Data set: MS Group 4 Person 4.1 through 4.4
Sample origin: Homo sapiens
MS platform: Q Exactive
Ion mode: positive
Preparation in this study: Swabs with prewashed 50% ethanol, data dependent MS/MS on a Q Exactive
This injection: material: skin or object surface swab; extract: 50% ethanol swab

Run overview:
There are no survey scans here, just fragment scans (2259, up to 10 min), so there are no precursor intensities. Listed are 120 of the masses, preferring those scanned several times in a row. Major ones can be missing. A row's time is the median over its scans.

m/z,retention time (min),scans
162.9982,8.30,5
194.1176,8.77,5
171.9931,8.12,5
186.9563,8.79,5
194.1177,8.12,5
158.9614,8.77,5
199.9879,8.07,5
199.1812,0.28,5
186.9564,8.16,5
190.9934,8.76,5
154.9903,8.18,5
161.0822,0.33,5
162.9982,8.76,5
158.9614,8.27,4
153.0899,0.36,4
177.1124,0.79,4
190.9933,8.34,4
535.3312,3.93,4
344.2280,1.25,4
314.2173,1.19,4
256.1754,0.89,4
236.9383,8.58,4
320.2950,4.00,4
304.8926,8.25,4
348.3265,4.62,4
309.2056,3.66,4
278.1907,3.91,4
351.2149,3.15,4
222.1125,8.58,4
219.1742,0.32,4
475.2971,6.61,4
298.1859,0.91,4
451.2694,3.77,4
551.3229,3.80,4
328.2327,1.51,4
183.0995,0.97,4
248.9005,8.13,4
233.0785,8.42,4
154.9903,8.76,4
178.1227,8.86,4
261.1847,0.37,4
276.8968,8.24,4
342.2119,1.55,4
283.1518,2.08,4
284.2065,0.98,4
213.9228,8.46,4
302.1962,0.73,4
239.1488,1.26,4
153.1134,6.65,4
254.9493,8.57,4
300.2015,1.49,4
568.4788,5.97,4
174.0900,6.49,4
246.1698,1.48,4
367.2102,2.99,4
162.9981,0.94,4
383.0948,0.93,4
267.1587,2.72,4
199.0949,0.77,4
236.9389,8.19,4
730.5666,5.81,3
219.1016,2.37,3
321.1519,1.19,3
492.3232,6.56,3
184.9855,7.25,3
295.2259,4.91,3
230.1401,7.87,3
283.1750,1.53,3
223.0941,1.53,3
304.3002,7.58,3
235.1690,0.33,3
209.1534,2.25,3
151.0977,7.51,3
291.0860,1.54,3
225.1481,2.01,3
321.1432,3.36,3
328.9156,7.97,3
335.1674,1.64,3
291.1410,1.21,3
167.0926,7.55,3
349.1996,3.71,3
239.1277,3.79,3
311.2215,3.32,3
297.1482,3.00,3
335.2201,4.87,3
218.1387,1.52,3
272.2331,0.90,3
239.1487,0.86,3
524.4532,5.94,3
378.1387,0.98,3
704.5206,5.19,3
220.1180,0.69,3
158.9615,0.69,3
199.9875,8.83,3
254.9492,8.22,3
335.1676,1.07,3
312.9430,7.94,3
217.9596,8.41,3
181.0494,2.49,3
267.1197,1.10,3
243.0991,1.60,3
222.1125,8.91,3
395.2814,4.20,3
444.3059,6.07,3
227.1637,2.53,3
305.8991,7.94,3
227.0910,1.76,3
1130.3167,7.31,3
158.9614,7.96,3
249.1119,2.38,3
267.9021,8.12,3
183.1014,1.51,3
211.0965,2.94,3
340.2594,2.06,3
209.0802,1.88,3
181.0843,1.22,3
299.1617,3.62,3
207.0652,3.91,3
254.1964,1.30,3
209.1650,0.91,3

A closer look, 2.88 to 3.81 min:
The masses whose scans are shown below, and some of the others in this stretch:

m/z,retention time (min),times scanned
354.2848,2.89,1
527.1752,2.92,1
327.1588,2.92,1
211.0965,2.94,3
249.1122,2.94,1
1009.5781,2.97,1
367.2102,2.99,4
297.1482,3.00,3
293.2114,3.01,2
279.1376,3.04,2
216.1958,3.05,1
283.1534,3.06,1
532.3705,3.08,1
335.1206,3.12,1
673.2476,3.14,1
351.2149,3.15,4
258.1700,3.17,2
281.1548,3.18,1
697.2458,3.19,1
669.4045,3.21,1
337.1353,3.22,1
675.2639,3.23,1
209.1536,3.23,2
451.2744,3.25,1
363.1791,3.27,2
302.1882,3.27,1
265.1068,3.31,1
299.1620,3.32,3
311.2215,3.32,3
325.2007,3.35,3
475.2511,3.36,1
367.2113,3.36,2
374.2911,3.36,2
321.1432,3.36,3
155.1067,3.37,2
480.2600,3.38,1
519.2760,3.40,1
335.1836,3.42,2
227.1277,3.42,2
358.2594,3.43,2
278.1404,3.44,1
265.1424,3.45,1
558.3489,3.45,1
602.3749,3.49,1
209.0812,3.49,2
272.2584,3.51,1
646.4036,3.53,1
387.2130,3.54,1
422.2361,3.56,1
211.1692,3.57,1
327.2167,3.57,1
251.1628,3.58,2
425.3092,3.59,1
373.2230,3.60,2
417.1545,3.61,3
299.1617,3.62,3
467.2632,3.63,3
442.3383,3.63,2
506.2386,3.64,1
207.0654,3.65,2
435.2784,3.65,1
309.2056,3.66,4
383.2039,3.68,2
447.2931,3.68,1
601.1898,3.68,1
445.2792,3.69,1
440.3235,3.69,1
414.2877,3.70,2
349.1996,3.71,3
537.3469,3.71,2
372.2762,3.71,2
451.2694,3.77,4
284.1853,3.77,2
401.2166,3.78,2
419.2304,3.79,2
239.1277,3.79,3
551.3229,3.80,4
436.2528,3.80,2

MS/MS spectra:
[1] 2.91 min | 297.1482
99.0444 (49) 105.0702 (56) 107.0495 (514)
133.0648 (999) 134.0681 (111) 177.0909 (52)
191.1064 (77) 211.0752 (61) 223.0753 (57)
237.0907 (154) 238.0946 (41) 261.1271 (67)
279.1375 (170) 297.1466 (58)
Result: Composition C19H21O3+; not identified further.
Annotated peaks:
297.1466 precursor
279.1375 C19H19O2+ (H2O lost)
261.1271 C19H17O+ (2 H2O lost)
237.0907 C16H13O2+ (C3H8O lost)
223.0753 C15H11O2+ (C4H10O lost)
211.0752 C14H11O2+ (C5H10O lost)
191.1064 C12H15O2+ (C7H6O lost)
177.0909 C11H13O2+ (C8H8O lost)
133.0648 C9H9O+ (C10H12O2 lost)
107.0495 C7H7O+ (C12H14O2 lost)
105.0702 C8H9+ (C11H12O3 lost)
99.0444 C5H7O2+ (C14H14O lost)

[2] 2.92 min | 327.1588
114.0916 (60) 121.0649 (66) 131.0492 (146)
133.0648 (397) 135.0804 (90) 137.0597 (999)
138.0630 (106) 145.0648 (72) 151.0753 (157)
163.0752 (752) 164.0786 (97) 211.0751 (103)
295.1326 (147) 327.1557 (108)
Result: Composition C20H23O4+; not identified further.
Annotated peaks:
327.1557 precursor
295.1326 C19H19O3+ (CH4O lost)
211.0751 C14H11O2+ (C6H12O2 lost)
163.0752 C10H11O2+ (C10H12O2 lost)
151.0753 C9H11O2+ (C11H12O2 lost)
145.0648 C10H9O+ (C10H14O3 lost)
137.0597 C8H9O2+ (C12H14O2 lost)
135.0804 C9H11O+ (C11H12O3 lost)
133.0648 C9H9O+ (C11H14O3 lost)
131.0492 C9H7O+ (C11H16O3 lost)
121.0649 C8H9O+

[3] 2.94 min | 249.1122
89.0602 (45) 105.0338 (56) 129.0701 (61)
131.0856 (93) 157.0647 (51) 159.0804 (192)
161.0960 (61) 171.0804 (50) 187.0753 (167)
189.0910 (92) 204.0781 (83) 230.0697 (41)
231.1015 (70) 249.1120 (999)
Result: Composition C14H17O4+; not identified further.
Annotated peaks:
249.1120 precursor
231.1015 C14H15O3+ (H2O lost)
204.0781 C12H12O3+•
189.0910 C12H13O2+ (C2H4O2 lost)
187.0753 C12H11O2+ (C2H6O2 lost)
171.0804 C12H11O+ (C2H6O3 lost)
161.0960 C11H13O+ (C3H4O3 lost)
159.0804 C11H11O+ (C3H6O3 lost)
157.0647 C11H9O+ (C3H8O3 lost)
131.0856 C10H11+ (C4H6O4 lost)
129.0701 C10H9+ (C4H8O4 lost)
105.0338 C7H5O+ (C7H12O3 lost)

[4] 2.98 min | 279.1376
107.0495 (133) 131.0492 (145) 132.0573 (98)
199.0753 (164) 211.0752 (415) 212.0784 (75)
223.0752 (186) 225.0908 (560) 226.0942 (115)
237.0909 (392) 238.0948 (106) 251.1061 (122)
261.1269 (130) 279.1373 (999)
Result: Composition C19H19O2+; not identified further.
Annotated peaks:
279.1373 precursor
261.1269 C19H17O+ (H2O lost)
251.1061 C17H15O2+ (C2H4 lost)
237.0909 C16H13O2+ (C3H6 lost)
225.0908 C15H13O2+ (C4H6 lost)
223.0752 C15H11O2+ (C4H8 lost)
211.0752 C14H11O2+ (C5H8 lost)
199.0753 C13H11O2+ (C6H8 lost)
132.0573 C9H8O+•
131.0492 C9H7O+ (C10H12O lost)
107.0495 C7H7O+ (C12H12O lost)

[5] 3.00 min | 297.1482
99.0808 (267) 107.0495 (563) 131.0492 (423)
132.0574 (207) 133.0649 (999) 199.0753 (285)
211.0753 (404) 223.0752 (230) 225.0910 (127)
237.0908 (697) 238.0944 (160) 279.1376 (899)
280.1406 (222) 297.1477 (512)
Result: Composition C19H21O3+; not identified further.
Annotated peaks:
297.1477 precursor
279.1376 C19H19O2+ (H2O lost)
237.0908 C16H13O2+ (C3H8O lost)
225.0910 C15H13O2+ (C4H8O lost)
223.0752 C15H11O2+ (C4H10O lost)
211.0753 C14H11O2+ (C5H10O lost)
199.0753 C13H11O2+ (C6H10O lost)
133.0649 C9H9O+ (C10H12O2 lost)
132.0574 C9H8O+•
131.0492 C9H7O+ (C10H14O2 lost)
107.0495 C7H7O+ (C12H14O2 lost)
99.0808 C6H11O+ (C13H10O2 lost)

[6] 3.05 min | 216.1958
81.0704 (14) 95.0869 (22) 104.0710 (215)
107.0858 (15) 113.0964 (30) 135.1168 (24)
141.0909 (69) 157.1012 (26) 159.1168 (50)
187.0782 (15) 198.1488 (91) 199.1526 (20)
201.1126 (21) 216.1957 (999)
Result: Ion formula probably C12H26NO2+.
Annotated peaks:
216.1957 precursor
135.1168 C10H15+
113.0964 C7H13O+ (C5H13NO lost)
107.0858 C8H11+
104.0710 C4H10NO2+ (C8H16 lost)
81.0704 C6H9+

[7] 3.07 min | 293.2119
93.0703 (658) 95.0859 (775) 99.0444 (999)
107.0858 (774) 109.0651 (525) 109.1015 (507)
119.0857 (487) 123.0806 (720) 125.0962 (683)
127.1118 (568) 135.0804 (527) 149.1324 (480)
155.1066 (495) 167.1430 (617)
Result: Composition C18H29O3+; not identified further.
Annotated peaks:
167.1430 C11H19O+ (C7H10O2 lost)
155.1066 C9H15O2+ (C9H14O lost)
149.1324 C11H17+ (C7H12O3 lost)
135.0804 C9H11O+ (C9H18O2 lost)
127.1118 C8H15O+ (C10H14O2 lost)
125.0962 C8H13O+ (C10H16O2 lost)
123.0806 C8H11O+ (C10H18O2 lost)
119.0857 C9H11+ (C9H18O3 lost)
109.1015 C8H13+ (C10H16O3 lost)
109.0651 C7H9O+ (C11H20O2 lost)
107.0858 C8H11+ (C10H18O3 lost)
99.0444 C5H7O2+ (C13H22O lost)
95.0859 C7H11+ (C11H18O3 lost)
93.0703 C7H9+

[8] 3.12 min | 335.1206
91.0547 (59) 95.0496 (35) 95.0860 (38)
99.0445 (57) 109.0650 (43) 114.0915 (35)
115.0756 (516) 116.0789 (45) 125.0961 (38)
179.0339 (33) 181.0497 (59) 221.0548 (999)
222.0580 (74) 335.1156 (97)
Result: Ion formula probably C12H25NaO7P+.
Annotated peaks:
221.0548 C6H15NaO5P+ (C6H10O2 lost)
181.0497 C9H9O4+
115.0756 C6H11O2+
109.0650 C7H9O+
99.0445 C5H7O2+
91.0547 C7H7+

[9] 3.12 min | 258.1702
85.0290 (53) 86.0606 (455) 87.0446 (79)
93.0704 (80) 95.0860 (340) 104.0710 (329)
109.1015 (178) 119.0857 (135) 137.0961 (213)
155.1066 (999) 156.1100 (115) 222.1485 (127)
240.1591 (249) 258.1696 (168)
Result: Likely formula C13H23NO4 ([M+H]+, ion C13H24NO4+).
Annotated peaks:
258.1696 precursor
240.1591 C13H22NO3+ (H2O lost)
222.1485 C13H20NO2+ (2 H2O lost)
155.1066 C9H15O2+ (C4H9NO2 lost)
137.0961 C9H13O+ (C4H11NO3 lost)
119.0857 C9H11+
109.1015 C8H13+ (C5H11NO4 lost)
104.0710 C4H10NO2+ (C9H14O2 lost)
95.0860 C7H11+ (C6H13NO4 lost)
93.0704 C7H9+ (C6H15NO4 lost)
87.0446 C4H7O2+ (C9H17NO2 lost)
86.0606 C4H8NO+ (C9H16O3 lost)
85.0290 C4H5O2+ (C9H19NO2 lost)

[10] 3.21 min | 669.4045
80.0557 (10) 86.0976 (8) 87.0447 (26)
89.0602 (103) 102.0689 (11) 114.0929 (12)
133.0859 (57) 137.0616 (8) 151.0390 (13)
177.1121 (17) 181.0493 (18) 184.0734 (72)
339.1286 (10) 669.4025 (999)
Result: Small ions: 89.0602 C4H9O2+, 87.0447 C4H7O2+. Commonly read as 89.0602 (polyethylene glycol unit), though other structures fit.

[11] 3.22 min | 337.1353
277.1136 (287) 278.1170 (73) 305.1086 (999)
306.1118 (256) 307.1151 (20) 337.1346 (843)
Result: Losses from the precursor: CH4O to 305.1086, C2H4O2 to 277.1136. Tentative formulas, best first: C21H22O2P+, score 0.74. The first would be C21H21O2P as [M+H]+.

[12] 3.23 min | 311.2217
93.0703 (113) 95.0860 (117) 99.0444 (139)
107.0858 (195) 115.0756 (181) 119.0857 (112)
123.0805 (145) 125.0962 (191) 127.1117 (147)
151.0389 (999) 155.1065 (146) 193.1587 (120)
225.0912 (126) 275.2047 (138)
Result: Composition C18H31O4+; not identified further.
Annotated peaks:
193.1587 C13H21O+ (C5H10O3 lost)
155.1065 C9H15O2+ (C9H16O2 lost)
151.0389 C8H7O3+
127.1117 C8H15O+ (C10H16O3 lost)
125.0962 C8H13O+ (C10H18O3 lost)
123.0805 C8H11O+ (C10H20O3 lost)
119.0857 C9H11+ (C9H20O4 lost)
115.0756 C6H11O2+ (C12H20O2 lost)
107.0858 C8H11+
99.0444 C5H7O2+
95.0860 C7H11+
93.0703 C7H9+

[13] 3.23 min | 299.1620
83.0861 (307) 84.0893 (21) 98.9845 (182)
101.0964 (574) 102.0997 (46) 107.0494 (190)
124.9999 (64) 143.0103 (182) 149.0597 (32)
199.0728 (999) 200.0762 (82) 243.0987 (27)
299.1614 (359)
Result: C12H27O6P, [M+H]+: Bis(2-butoxyethyl) hydrogen phosphate or an isomer (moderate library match). CCCCOCCOP(=O)(O)OCCOCCCC.
Annotated peaks:
299.1614 precursor
243.0987 C8H20O6P+ (C4H8 lost)
199.0728 C6H16O5P+ (C6H12O lost)
143.0103 C2H8O5P+ (C10H20O lost)
101.0964 C6H13O+ (C6H15O5P lost)
98.9845 H4O4P+
83.0861 C6H11+

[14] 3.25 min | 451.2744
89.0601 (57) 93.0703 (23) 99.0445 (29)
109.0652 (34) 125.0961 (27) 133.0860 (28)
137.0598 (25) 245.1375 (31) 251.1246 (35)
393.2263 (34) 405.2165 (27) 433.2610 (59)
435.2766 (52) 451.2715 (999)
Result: Small ions: 109.0652 C7H9O+, 99.0445 C5H7O2+, 93.0703 C7H9+, 89.0601 C4H9O2+. Commonly read as 89.0601 (polyethylene glycol unit), though other structures fit.

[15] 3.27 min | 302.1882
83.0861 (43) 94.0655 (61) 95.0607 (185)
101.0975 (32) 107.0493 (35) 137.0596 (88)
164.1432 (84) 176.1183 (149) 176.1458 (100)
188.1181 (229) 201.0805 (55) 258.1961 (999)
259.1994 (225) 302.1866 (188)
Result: Small ions: 164.1432 C11H18N+, 95.0607 C5H7N2+, 94.0655 C6H8N+.

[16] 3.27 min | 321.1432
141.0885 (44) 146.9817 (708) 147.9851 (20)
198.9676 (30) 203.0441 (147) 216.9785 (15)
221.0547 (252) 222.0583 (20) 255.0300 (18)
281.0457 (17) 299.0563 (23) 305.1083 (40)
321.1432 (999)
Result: Appears at about the same time as scan 13, and the two masses fit one molecule, C12H27O6P, as [M+H]+ there and [M+Na]+ here. Likely Bis(2-butoxyethyl) hydrogen phosphate, CCCCOCCOP(=O)(O)OCCOCCCC (C12H27O6P, [M+Na]+).
Chance of each structure for C12H27O6P [M+Na]+:
Bis(2-butoxyethyl) hydrogen phosphate, CCCCOCCOP(=O)(O)OCCOCCCC (83%)
none of these (17%)
Annotated peaks:
321.1432 precursor
221.0547 C6H15NaO5P+ (C6H12O lost)
203.0441 C6H13NaO4P+ (C6H14O2 lost)
146.9817 C2H5NaO4P+ (C10H22O2 lost)
141.0885 C6H14NaO2+ (C6H13O4P lost)

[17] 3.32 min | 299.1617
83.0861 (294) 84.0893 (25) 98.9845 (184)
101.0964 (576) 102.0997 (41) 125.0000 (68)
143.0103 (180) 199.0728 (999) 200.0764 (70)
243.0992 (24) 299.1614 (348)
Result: Appears at about the same time as scan 16, and together they fit one molecule, C12H27O6P, as [M+Na]+ there and [M+H]+ here. [M+H]+ of C12H27O6P. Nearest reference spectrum Bis(2-butoxyethyl) hydrogen phosphate, CCCCOCCOP(=O)(O)OCCOCCCC; the fit is partial, so an isomer is as likely.
Annotated peaks:
299.1614 precursor
243.0992 C8H20O6P+ (C4H8 lost)
199.0728 C6H16O5P+ (C6H12O lost)
143.0103 C2H8O5P+ (C10H20O lost)
101.0964 C6H13O+ (C6H15O5P lost)
98.9845 H4O4P+
83.0861 C6H11+

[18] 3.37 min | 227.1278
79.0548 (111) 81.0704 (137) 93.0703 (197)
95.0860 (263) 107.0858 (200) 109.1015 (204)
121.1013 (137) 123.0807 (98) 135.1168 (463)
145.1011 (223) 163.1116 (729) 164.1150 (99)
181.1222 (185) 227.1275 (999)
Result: Composition C12H19O4+; not identified further.
Annotated peaks:
227.1275 precursor
181.1222 C11H17O2+ (CH2O2 lost)
163.1116 C11H15O+ (CH2O2 + H2O lost)
145.1011 C11H13+
135.1168 C10H15+ (C2H4O4 lost)
123.0807 C8H11O+ (C4H8O3 lost)
121.1013 C9H13+ (C3H6O4 lost)
109.1015 C8H13+ (C4H6O4 lost)
107.0858 C8H11+ (C4H8O4 lost)
95.0860 C7H11+ (C5H8O4 lost)
93.0703 C7H9+ (C5H10O4 lost)
81.0704 C6H9+ (C6H10O4 lost)
79.0548 C6H7+ (C6H12O4 lost)

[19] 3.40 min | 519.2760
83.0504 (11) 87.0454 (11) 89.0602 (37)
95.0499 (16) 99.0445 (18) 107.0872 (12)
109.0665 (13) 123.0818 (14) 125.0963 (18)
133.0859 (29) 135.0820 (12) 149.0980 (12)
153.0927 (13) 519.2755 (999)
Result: Ion formula probably C23H44NaO11+. Another ion of the same compound would help confirm this.

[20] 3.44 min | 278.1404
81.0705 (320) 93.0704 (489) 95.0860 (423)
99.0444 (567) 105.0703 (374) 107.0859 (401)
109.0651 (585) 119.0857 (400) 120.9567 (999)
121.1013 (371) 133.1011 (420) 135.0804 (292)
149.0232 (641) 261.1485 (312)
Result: Small ions: 121.1013 C9H13+, 119.0857 C9H11+, 109.0651 C7H9O+, 107.0859 C8H11+, 105.0703 C8H9+, 99.0444 C5H7O2+, 95.0860 C7H11+, 93.0704 C7H9+, 81.0705 C6H9+.

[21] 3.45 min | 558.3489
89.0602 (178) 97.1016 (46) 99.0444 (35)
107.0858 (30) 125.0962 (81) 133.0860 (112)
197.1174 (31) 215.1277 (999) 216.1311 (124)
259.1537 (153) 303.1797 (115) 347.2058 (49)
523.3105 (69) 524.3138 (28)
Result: Likely formula C25H48O12 ([M+NH4]+, ion C25H52NO12+).
Chance of each structure for C25H48O12 [M+NH4]+:
O=C(O)CCCCCCCC(=O)OCCOCCOCCOCCOCCOCCOCCOCCO (in silico) (13%)
O=C(CCCCCCCC(=O)OCCOCCOCCOCCO)OCCOCCOCCOCCO (in silico) (9%)
none of these (78%)
Annotated peaks:
523.3105 C25H47O11+ (H2O + NH3 lost)
303.1797 C15H27O6+
259.1537 C13H23O5+
215.1277 C11H19O4+
125.0962 C8H13O+
97.1016 C7H13+
89.0602 C4H9O2+

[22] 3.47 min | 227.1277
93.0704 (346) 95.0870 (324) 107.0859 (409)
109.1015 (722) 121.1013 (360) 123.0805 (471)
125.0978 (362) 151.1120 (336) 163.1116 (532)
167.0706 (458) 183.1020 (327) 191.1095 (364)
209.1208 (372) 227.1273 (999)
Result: Likely formula C12H18O4 ([M+H]+, ion C12H19O4+).
Annotated peaks:
227.1273 precursor
183.1020 C10H15O3+ (C2H4O lost)
167.0706 C9H11O3+ (C3H8O lost)
163.1116 C11H15O+ (CH2O2 + H2O lost)
151.1120 C10H15O+ (C2H4O3 lost)
123.0805 C8H11O+ (C4H8O3 lost)
121.1013 C9H13+ (C3H6O4 lost)
109.1015 C8H13+ (C4H6O4 lost)
107.0859 C8H11+ (C4H8O4 lost)
93.0704 C7H9+ (C5H10O4 lost)

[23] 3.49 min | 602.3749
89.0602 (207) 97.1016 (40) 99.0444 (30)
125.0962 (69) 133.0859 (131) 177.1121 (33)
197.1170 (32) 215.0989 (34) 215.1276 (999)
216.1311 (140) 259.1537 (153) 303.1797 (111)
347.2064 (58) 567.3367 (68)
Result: Likely formula C27H52O13 ([M+NH4]+, ion C27H56NO13+).
Chance of each structure for C27H52O13 [M+NH4]+:
O=C(O)CCCCCCCC(=O)OCCOCCOCCOCCOCCOCCOCCOCCOCCO (in silico) (15%)
O=C(CCCCCCCC(=O)OCCOCCOCCOCCOCCO)OCCOCCOCCOCCO (in silico) (7%)
none of these (78%)
Annotated peaks:
567.3367 C27H51O12+ (H2O + NH3 lost)
303.1797 C15H27O6+
259.1537 C13H23O5+
215.1276 C11H19O4+
125.0962 C8H13O+
97.1016 C7H13+
89.0602 C4H9O2+

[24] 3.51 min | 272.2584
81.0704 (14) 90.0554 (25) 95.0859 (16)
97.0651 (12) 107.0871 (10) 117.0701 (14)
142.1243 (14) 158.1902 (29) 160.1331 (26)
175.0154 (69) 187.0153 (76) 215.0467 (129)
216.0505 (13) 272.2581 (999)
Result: Likely formula C16H34NO2 ([M]+, ion C16H34NO2+).

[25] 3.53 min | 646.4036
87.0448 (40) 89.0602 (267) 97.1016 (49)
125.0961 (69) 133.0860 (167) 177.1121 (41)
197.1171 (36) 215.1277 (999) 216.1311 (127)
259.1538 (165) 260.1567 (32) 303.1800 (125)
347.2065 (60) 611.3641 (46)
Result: Likely formula C29H56O14 ([M+NH4]+, ion C29H60NO14+).
Chance of each structure for C29H56O14 [M+NH4]+:
O=C(O)CCCCCCCC(=O)OCCOCCOCCOCCOCCOCCOCCOCCOCCOCCO (in silico) (16%)
none of these (84%)
Annotated peaks:
611.3641 C29H55O13+ (H2O + NH3 lost)
347.2065 C17H31O7+
303.1800 C15H27O6+
259.1538 C13H23O5+
215.1277 C11H19O4+
177.1121 C8H17O4+
125.0961 C8H13O+
97.1016 C7H13+
89.0602 C4H9O2+
87.0448 C4H7O2+

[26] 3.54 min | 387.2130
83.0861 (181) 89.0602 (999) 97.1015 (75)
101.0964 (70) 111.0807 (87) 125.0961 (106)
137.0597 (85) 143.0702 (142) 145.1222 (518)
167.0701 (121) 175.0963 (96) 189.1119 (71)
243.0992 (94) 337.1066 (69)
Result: Ion formula probably C16H36O8P+.
Chance of each structure for C16H35O8P [M+H]+:
bis[2-(2-butoxyethoxy)ethyl] hydrogen phosphate, CCCCOCCOCCOP(=O)(O)OCCOCCOCCCC (38%)
none of these (62%)
Annotated peaks:
243.0992 C8H20O6P+ (C8H16O2 lost)
189.1119 C9H17O4+
175.0963 C8H15O4+
167.0701 C9H11O3+
145.1222 C8H17O2+
143.0702 C7H11O3+
137.0597 C8H9O2+
125.0961 C8H13O+
111.0807 C7H11O+
101.0964 C6H13O+
97.1015 C7H13+
89.0602 C4H9O2+
83.0861 C6H11+

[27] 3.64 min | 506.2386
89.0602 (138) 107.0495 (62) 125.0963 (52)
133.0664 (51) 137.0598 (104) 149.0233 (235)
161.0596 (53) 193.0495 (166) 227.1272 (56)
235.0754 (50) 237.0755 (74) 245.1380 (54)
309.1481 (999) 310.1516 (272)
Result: Likely formula C26H32O9 ([M+NH4]+, ion C26H36NO9+).
Annotated peaks:
309.1481 C20H21O3+ (C6H15NO6 lost)
245.1380 C12H21O5+
237.0755 C12H13O5+
235.0754 C16H11O2+
227.1272 C12H19O4+
193.0495 C10H9O4+
161.0596 C10H9O2+
149.0233 C8H5O3+
137.0598 C8H9O2+
125.0963 C8H13O+
107.0495 C7H7O+
89.0602 C4H9O2+

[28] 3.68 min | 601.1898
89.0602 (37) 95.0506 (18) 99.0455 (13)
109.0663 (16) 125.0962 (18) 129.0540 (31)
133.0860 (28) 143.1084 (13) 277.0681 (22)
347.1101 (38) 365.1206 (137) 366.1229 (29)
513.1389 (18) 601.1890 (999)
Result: [M+Na]+ of C28H34O13; best candidate, uncertain: O=C(OCCOCCO)c1ccccc1C(=O)OCCOCCOC(=O)c1ccccc1C(=O)OCCOCCO.
Chance of each structure for C28H34O13 [M+Na]+:
O=C(OCCOCCO)c1ccccc1C(=O)OCCOCCOC(=O)c1ccccc1C(=O)OCCOCCO (57%)
none of these (43%)
Annotated peaks:
601.1890 precursor
365.1206 C16H22NaO8+
347.1101 C16H20NaO7+
277.0681 C12H14NaO6+
129.0540 C6H9O3+
125.0962 C8H13O+
89.0602 C4H9O2+

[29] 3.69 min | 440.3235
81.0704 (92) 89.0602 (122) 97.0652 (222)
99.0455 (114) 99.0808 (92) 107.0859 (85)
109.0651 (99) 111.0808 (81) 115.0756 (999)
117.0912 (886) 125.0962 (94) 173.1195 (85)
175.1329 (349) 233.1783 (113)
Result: Small ions: 125.0962 C8H13O+, 117.0912 C6H13O2+, 115.0756 C6H11O2+, 111.0808 C7H11O+, 109.0651 C7H9O+, 107.0859 C8H11+, 99.0808 C6H11O+, 97.0652 C6H9O+, 89.0602 C4H9O2+, 81.0704 C6H9+.

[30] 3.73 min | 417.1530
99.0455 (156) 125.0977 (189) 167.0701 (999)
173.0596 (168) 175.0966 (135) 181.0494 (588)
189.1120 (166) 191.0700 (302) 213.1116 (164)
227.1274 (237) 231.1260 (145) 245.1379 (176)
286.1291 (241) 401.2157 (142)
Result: Composition C22H25O8+; not identified further.
Annotated peaks:
227.1274 C12H19O4+ (C10H6O4 lost)
213.1116 C11H17O4+
191.0700 C11H11O3+
189.1120 C9H17O4+
181.0494 C9H9O4+
175.0966 C8H15O4+
173.0596 C11H9O2+
167.0701 C9H11O3+

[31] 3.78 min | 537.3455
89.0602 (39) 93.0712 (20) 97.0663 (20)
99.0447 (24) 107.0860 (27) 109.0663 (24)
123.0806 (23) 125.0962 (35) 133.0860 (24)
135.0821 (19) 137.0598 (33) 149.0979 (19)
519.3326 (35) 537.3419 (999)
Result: Small ions: 125.0962 C8H13O+, 123.0806 C8H11O+, 107.0860 C8H11+, 99.0447 C5H7O2+, 89.0602 C4H9O2+. Commonly read as 89.0602 (polyethylene glycol unit), though other structures fit.

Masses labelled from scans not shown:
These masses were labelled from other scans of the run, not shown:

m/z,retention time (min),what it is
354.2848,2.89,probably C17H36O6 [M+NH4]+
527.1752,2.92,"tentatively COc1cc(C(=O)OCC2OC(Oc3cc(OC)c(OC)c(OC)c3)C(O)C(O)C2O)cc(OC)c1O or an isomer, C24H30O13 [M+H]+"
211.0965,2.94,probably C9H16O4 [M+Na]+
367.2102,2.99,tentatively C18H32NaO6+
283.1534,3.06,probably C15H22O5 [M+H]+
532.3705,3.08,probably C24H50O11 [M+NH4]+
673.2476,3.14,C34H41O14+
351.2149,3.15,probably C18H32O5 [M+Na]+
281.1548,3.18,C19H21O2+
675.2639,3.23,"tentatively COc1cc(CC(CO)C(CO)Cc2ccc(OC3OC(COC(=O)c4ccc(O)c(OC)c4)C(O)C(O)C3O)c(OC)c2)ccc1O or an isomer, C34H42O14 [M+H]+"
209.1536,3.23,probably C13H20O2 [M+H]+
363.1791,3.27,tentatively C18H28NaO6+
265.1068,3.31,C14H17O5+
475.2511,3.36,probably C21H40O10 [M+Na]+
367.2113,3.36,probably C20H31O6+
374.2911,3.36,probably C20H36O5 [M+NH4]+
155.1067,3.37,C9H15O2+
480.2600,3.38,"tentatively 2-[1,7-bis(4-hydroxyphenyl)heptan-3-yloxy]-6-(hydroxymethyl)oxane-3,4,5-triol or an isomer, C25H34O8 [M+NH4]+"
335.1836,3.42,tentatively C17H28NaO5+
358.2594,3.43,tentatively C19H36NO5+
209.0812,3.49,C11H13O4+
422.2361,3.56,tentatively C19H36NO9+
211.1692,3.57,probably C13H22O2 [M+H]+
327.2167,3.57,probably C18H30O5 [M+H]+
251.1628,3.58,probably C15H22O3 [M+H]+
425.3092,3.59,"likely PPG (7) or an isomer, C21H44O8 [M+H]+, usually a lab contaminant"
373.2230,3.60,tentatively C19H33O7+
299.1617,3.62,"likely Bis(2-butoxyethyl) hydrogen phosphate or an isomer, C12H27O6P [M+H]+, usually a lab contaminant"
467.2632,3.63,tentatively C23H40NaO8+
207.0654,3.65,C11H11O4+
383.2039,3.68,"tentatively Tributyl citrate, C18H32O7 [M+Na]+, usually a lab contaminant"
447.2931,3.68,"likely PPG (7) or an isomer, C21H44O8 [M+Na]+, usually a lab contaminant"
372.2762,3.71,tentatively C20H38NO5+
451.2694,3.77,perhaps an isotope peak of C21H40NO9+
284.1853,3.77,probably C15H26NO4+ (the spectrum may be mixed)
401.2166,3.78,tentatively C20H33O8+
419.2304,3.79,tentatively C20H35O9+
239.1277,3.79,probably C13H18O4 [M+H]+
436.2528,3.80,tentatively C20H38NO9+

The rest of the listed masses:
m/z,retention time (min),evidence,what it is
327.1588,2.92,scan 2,C20H23O4+
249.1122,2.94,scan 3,C14H17O4+
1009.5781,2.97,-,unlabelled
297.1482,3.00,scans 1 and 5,C19H21O3+
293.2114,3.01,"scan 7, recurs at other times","C18H29O3+ (perhaps background, or a peak's tail)"
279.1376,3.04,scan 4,C19H19O2+
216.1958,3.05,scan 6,tentatively C12H26NO2+
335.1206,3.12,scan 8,tentatively C12H25NaO7P+
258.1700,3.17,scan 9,probably C13H23NO4 [M+H]+
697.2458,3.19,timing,probably [M+Na]+ of the molecule that gives 675.2639 (C34H42O14)
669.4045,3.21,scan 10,unlabelled
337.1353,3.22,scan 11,unlabelled
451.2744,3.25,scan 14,unlabelled
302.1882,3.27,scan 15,unlabelled
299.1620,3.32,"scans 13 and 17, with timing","probably [M+H]+ of the molecule that gives 321.1432 (likely Bis(2-butoxyethyl) hydrogen phosphate), usually a lab contaminant"
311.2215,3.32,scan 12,C18H31O4+
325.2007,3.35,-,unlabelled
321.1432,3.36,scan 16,"likely Bis(2-butoxyethyl) hydrogen phosphate, C12H27O6P [M+Na]+, usually a lab contaminant"
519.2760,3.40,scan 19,tentatively C23H44NaO11+
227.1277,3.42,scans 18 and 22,probably C12H18O4 [M+H]+
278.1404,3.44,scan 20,unlabelled
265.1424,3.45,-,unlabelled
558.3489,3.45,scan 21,probably C25H48O12 [M+NH4]+
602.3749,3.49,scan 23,probably C27H52O13 [M+NH4]+
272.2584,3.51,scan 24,probably C16H34NO2 [M]+
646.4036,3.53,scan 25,probably C29H56O14 [M+NH4]+
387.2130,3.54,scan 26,tentatively C16H36O8P+
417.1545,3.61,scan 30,C22H25O8+
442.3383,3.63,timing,"probably [M+NH4]+ of the molecule that gives 447.2931 (likely PPG (7) or an isomer), usually a lab contaminant"
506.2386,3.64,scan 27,probably C26H32O9 [M+NH4]+
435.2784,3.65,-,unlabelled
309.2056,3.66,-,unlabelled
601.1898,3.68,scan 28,"tentatively O=C(OCCOCCO)c1ccccc1C(=O)OCCOCCOC(=O)c1ccccc1C(=O)OCCOCCO, C28H34O13 [M+Na]+, usually a lab contaminant"
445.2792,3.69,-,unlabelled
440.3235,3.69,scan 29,unlabelled
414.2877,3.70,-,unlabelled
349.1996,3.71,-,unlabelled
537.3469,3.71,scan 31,unlabelled
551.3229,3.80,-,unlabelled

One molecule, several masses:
- At 3.23 min, 2 masses probably come from one molecule, tentatively COc1cc(CC(CO)C(CO)Cc2ccc(OC3OC(COC(=O)c4ccc(O)c(OC)c4)C(O)C(O)C3O)c(OC)c2)ccc1O or an isomer (C34H42O14): 675.2639 [M+H]+ and 697.2458 [M+Na]+.
- At 3.36 min, 2 masses probably come from one molecule, likely Bis(2-butoxyethyl) hydrogen phosphate (C12H27O6P), usually a lab contaminant: 321.1432 [M+Na]+ and 299.1620 [M+H]+.
- At 3.68 min, 2 masses probably come from one molecule, likely PPG (7) or an isomer (C21H44O8), usually a lab contaminant: 447.2931 [M+Na]+ and 442.3383 [M+NH4]+.